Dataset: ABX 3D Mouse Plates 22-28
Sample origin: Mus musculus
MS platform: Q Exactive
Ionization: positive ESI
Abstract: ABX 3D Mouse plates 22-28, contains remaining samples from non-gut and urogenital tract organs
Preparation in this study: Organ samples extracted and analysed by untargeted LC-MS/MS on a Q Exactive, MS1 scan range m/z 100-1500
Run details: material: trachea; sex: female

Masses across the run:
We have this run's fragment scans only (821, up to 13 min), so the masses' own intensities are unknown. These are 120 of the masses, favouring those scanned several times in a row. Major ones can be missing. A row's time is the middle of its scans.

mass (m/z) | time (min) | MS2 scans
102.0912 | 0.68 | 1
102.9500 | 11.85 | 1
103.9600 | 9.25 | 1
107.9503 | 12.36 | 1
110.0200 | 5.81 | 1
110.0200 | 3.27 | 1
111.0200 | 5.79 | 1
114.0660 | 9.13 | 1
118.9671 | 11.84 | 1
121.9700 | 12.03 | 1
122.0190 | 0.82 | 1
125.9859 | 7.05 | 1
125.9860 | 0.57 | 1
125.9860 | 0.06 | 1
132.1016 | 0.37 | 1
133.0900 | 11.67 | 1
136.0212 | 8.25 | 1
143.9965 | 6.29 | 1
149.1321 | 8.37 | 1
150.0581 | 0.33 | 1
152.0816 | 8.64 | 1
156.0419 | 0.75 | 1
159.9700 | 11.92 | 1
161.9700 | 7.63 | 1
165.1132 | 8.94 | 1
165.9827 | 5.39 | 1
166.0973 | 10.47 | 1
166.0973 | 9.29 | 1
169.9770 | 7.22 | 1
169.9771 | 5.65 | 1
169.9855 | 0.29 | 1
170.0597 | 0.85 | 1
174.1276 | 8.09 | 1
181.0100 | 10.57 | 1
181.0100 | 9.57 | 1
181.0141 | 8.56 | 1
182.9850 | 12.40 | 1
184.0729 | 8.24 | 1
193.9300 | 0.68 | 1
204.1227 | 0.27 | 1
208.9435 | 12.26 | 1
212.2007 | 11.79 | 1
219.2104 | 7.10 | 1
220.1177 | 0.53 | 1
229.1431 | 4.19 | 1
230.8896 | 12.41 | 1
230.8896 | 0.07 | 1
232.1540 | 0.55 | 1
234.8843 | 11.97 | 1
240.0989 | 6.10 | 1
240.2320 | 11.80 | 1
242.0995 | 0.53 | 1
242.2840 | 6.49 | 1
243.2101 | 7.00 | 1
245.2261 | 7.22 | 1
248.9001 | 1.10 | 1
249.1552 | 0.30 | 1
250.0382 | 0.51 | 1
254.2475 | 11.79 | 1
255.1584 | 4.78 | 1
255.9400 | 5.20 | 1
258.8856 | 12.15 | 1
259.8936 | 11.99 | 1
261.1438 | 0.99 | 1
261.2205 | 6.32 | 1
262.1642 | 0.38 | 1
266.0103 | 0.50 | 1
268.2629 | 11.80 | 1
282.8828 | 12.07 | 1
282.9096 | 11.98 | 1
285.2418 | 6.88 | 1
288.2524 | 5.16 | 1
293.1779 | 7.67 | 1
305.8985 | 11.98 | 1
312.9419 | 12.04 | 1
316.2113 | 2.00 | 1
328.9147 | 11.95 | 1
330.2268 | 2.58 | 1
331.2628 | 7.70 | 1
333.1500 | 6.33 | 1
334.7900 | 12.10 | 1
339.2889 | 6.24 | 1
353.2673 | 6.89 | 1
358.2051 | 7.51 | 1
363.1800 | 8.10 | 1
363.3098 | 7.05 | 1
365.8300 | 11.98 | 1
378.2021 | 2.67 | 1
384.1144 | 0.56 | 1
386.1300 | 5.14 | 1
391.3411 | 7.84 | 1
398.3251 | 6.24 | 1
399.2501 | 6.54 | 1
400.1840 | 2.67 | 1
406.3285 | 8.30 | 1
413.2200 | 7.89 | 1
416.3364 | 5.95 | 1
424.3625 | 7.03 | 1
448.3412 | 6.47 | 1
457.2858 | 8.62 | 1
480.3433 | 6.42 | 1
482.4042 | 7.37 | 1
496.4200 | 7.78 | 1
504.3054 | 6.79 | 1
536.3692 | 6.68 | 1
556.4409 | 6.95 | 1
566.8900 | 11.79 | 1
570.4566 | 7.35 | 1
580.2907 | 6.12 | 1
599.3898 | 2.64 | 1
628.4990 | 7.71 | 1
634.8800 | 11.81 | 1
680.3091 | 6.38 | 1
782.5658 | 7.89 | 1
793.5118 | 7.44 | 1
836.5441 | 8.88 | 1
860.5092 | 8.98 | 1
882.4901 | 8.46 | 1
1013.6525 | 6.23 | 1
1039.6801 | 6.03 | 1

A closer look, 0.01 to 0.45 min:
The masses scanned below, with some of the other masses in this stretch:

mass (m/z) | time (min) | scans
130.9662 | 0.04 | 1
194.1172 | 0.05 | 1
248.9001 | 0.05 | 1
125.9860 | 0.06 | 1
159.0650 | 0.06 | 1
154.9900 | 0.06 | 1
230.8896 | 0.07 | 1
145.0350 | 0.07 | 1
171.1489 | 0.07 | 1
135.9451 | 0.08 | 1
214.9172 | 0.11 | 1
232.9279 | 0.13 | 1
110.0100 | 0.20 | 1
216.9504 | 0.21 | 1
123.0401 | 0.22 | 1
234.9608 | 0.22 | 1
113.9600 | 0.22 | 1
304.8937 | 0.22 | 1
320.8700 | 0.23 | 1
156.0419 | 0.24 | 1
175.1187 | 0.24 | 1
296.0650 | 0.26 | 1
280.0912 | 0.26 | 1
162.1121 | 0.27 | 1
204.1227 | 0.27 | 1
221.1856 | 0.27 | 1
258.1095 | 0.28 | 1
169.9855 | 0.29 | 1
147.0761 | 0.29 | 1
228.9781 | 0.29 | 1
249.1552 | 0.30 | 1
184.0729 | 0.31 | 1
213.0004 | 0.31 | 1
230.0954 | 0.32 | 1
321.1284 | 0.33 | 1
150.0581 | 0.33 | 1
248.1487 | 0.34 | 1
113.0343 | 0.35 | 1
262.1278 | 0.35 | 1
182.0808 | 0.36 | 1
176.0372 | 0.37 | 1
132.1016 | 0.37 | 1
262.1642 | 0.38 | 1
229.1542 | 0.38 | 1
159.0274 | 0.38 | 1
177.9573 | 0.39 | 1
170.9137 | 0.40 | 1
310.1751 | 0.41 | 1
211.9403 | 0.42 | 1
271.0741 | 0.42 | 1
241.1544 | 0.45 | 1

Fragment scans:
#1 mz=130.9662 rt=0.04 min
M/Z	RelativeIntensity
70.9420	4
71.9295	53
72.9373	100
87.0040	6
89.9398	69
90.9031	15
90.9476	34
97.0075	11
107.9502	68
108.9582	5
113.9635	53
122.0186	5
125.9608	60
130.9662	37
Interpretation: Probably not a sample metabolite as such: iron adduct ion, FeC2H5NO2+.

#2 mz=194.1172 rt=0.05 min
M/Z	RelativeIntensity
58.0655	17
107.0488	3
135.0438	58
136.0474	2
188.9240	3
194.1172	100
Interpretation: [M]+ of C11H16NO2; best candidate, uncertain: (4-carboxyphenyl)methyl-trimethylazanium, C[N+](C)(C)Cc1ccc(C(=O)O)cc1.
Possible structures for C11H16NO2 [M]+ (probability): (4-carboxyphenyl)methyl-trimethylazanium, C[N+](C)(C)Cc1ccc(C(=O)O)cc1, p=58%; (3-carboxyphenyl)methyl-trimethylazanium, C[N+](C)(C)Cc1cccc(C(=O)O)c1, p=6%; other, p=36%

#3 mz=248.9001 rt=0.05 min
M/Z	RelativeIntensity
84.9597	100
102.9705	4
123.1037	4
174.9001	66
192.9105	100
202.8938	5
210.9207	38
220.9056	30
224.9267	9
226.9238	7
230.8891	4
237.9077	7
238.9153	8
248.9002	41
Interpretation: Likely inorganic or metal-containing ion.

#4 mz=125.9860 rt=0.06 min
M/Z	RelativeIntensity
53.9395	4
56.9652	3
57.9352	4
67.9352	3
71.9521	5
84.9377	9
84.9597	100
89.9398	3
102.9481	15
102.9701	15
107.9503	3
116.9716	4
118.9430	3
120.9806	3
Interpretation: Likely inorganic or metal-containing ion.

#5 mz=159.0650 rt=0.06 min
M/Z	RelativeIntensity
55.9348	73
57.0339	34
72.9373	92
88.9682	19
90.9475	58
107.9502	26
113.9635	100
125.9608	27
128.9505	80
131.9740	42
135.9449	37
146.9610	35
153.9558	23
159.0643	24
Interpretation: Tentative composition C7H11O4+. This scan alone may not settle the call. Much of the strong signal is not assigned to this ion.

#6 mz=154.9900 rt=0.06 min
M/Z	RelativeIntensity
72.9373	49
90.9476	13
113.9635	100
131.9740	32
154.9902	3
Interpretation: Likely inorganic or metal-containing ion.

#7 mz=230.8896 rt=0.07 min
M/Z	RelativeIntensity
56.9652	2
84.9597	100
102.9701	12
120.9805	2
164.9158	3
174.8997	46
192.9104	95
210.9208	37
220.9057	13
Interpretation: Likely inorganic or metal-containing ion.

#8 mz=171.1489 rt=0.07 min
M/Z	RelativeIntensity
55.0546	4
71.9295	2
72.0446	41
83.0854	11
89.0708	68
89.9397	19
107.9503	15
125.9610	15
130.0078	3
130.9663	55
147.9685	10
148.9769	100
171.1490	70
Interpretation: Tentative composition C9H19N2O+. Much of the strong signal is not assigned to this ion.

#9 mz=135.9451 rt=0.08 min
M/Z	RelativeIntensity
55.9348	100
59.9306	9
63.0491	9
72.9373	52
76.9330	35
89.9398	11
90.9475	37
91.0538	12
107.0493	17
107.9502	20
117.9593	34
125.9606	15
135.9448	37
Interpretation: Likely inorganic or metal-containing ion.

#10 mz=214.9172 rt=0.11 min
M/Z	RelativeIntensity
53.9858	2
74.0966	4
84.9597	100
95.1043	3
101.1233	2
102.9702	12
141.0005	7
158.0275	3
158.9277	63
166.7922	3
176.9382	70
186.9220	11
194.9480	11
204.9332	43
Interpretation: Likely inorganic or metal-containing ion.

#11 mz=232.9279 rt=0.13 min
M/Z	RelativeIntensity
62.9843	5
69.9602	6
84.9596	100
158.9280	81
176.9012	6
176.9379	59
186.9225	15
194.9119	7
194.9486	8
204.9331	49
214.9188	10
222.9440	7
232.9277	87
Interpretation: Likely inorganic or metal-containing ion.

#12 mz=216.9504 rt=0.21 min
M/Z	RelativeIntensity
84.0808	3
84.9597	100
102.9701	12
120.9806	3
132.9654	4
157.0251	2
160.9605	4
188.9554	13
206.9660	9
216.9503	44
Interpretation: Likely inorganic or metal-containing ion.

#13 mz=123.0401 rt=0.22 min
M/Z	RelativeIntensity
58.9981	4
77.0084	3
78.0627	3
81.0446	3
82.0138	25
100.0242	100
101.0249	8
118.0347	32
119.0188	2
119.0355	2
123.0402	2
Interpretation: Probably not a sample metabolite as such: magnesium adduct ion, MgC4H7N2O+.

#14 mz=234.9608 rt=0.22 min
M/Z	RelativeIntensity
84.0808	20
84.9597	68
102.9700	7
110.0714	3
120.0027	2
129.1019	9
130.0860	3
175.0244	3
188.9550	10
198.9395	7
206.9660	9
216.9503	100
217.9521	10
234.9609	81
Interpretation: Likely inorganic or metal-containing ion. This scan alone may not settle the call.

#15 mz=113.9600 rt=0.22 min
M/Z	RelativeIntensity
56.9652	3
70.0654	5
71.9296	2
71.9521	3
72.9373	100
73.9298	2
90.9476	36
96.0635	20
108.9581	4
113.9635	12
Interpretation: Likely inorganic or metal-containing ion.

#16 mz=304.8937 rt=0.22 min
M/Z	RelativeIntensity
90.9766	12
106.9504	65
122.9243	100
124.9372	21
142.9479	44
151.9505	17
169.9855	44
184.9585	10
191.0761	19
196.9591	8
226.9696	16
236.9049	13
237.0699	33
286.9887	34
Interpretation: Likely inorganic or metal-containing ion.

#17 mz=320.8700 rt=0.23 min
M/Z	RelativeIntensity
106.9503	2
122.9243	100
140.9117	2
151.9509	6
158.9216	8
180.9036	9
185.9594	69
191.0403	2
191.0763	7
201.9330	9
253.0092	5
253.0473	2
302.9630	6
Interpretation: Likely inorganic or metal-containing ion.

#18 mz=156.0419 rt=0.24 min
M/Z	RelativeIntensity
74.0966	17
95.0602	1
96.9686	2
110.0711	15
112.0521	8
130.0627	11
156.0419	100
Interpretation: Likely inorganic or metal-containing ion. This scan alone may not settle the call.

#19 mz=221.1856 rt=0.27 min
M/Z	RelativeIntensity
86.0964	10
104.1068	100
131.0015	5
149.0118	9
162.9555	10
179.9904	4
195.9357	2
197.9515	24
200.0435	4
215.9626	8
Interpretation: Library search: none. Formula candidates: C10H25N2O3+, score 0.12. Low-mass fragments fit 104.1068 C5H14NO+, 86.0964 C5H12N+. Commonly read as 104.1068 (choline), though other structures fit.

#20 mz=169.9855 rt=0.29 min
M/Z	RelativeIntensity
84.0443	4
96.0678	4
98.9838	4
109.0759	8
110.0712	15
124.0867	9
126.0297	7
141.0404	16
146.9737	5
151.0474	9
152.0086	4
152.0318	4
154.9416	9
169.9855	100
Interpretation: Likely inorganic or metal-containing ion. This scan alone may not settle the call.

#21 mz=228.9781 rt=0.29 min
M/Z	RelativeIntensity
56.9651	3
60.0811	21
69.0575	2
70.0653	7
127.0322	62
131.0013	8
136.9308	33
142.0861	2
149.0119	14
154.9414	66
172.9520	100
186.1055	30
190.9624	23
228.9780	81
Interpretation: Likely inorganic or metal-containing ion. This scan alone may not settle the call.

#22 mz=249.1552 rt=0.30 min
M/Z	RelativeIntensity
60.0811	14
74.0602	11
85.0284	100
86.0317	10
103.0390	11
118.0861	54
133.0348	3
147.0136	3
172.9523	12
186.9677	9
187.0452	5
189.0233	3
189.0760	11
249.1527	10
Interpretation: Tentative composition C9H21N4O4+. This ion alone may not settle the call.

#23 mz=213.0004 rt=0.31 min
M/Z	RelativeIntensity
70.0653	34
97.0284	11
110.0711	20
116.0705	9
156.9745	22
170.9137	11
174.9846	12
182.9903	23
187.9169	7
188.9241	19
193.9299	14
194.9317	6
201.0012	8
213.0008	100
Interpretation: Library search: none. Formula: undetermined. Neutral losses: CH2O to 182.9903.

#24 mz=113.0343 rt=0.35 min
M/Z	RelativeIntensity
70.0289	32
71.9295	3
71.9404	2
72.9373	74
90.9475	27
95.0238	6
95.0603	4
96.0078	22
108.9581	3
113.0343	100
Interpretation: Likely Uracil, O=c1cc[nH]c(=O)[nH]1 (C4H4N2O2, [M+H]+).

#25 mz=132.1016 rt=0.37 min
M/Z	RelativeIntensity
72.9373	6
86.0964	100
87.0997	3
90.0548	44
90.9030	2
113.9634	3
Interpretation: [M+H]+ of C6H13NO2; a weak lead is Leucine, CC(C)CC(N)C(=O)O or something close to it. Class: Carboxylic acids and derivatives.

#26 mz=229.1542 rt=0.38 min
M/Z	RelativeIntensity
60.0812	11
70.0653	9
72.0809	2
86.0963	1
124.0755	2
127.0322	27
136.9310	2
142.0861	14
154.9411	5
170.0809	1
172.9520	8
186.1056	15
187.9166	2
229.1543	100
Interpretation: Ion formula C11H21N2O3+; adduct and structure open. This scan alone may not settle the call.

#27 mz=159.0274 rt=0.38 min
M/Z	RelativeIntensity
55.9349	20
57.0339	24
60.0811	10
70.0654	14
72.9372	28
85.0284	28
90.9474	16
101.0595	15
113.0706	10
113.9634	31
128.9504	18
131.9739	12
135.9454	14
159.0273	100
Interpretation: Likely inorganic or metal-containing ion.

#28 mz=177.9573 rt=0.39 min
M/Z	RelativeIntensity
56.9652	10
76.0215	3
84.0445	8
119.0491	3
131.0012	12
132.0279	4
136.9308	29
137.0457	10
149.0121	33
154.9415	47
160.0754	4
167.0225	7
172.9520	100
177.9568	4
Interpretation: Likely metal adduct ion.

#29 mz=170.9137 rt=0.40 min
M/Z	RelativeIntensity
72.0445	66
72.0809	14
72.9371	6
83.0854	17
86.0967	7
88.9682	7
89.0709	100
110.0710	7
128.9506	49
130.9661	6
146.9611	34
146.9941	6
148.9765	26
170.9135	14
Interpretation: Likely inorganic or metal-containing ion.

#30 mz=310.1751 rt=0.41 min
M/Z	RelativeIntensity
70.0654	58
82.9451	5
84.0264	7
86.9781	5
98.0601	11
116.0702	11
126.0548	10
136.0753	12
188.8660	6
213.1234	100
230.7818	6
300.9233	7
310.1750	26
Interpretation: Likely Pro-Pro-Pro, O=C(O)C1CCCN1C(=O)C1CCCN1C(=O)C1CCCN1 or a close isomer (C15H23N3O4, [M+H]+). Class: Polypeptides.

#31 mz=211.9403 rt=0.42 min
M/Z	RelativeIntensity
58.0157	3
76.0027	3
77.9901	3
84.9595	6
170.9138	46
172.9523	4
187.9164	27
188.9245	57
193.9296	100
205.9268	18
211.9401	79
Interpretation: Likely inorganic or metal-containing ion.

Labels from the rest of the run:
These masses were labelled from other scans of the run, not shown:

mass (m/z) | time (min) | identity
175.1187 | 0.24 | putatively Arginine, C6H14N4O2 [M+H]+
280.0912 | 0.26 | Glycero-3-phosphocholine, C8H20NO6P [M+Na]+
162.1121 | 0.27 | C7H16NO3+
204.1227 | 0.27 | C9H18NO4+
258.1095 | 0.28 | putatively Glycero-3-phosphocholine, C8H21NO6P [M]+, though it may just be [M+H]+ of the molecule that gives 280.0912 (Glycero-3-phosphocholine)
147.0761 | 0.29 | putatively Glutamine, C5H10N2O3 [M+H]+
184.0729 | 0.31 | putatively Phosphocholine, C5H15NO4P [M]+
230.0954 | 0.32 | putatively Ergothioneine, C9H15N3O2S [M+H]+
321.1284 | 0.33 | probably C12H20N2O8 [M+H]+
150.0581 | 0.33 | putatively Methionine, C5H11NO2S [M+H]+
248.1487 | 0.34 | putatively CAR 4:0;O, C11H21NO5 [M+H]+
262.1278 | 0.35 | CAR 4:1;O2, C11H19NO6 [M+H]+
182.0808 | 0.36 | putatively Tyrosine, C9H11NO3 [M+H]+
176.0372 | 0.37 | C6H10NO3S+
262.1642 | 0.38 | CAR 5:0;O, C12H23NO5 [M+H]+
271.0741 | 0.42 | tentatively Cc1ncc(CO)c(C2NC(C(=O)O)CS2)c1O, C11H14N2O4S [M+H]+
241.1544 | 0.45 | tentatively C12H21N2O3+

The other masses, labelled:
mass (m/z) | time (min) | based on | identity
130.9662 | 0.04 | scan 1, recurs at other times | probably an iron adduct ion (perhaps background, or a peak's tail)
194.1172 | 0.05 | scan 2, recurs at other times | tentatively (4-carboxyphenyl)methyl-trimethylazanium, C11H16NO2 [M]+, usually a lab contaminant (perhaps background, or a peak's tail)
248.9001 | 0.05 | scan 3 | probably an inorganic or metal-containing ion
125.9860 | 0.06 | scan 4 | probably an inorganic or metal-containing ion
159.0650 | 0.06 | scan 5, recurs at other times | tentatively C7H11O4+ (the spectrum may be mixed) (perhaps background, or a peak's tail)
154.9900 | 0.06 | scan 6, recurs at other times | probably an inorganic or metal-containing ion (perhaps background, or a peak's tail)
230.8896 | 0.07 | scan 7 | probably an inorganic or metal-containing ion
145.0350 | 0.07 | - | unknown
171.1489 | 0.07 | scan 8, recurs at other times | tentatively C9H19N2O+ (the spectrum may be mixed) (perhaps background, or a peak's tail)
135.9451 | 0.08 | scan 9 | probably an inorganic or metal-containing ion
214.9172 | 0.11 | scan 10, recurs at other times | probably an inorganic or metal-containing ion (perhaps background, or a peak's tail)
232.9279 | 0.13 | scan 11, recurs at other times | probably an inorganic or metal-containing ion (perhaps background, or a peak's tail)
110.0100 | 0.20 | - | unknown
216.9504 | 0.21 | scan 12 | probably an inorganic or metal-containing ion
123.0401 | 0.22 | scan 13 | probably a magnesium adduct ion
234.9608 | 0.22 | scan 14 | probably an inorganic or metal-containing ion
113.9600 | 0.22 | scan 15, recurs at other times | probably an inorganic or metal-containing ion (perhaps background, or a peak's tail)
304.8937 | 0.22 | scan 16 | probably an inorganic or metal-containing ion
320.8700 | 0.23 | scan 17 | probably an inorganic or metal-containing ion
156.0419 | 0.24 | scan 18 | probably an inorganic or metal-containing ion
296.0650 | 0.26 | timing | probably [M+K]+ of the molecule that gives 280.0912 (Glycero-3-phosphocholine)
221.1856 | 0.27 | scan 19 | unknown
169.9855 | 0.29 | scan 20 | probably an inorganic or metal-containing ion
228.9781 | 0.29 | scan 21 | probably an inorganic or metal-containing ion
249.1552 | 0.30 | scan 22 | tentatively C9H21N4O4+
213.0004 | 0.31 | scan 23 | unknown
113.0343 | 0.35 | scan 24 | likely Uracil, C4H4N2O2 [M+H]+
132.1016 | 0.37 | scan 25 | tentatively Leucine or an isomer, C6H13NO2 [M+H]+
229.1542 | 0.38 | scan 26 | probably C11H21N2O3+
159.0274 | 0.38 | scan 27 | probably an inorganic or metal-containing ion
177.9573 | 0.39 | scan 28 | probably a metal adduct ion
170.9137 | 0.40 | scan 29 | probably an inorganic or metal-containing ion
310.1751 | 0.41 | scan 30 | likely Pro-Pro-Pro or an isomer, C15H23N3O4 [M+H]+
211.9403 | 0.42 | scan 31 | probably an inorganic or metal-containing ion

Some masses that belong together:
- At 0.26 min, 2 masses probably come from one molecule, Glycero-3-phosphocholine (C8H20NO6P): 280.0912 [M+Na]+ and 296.0650 [M+K]+.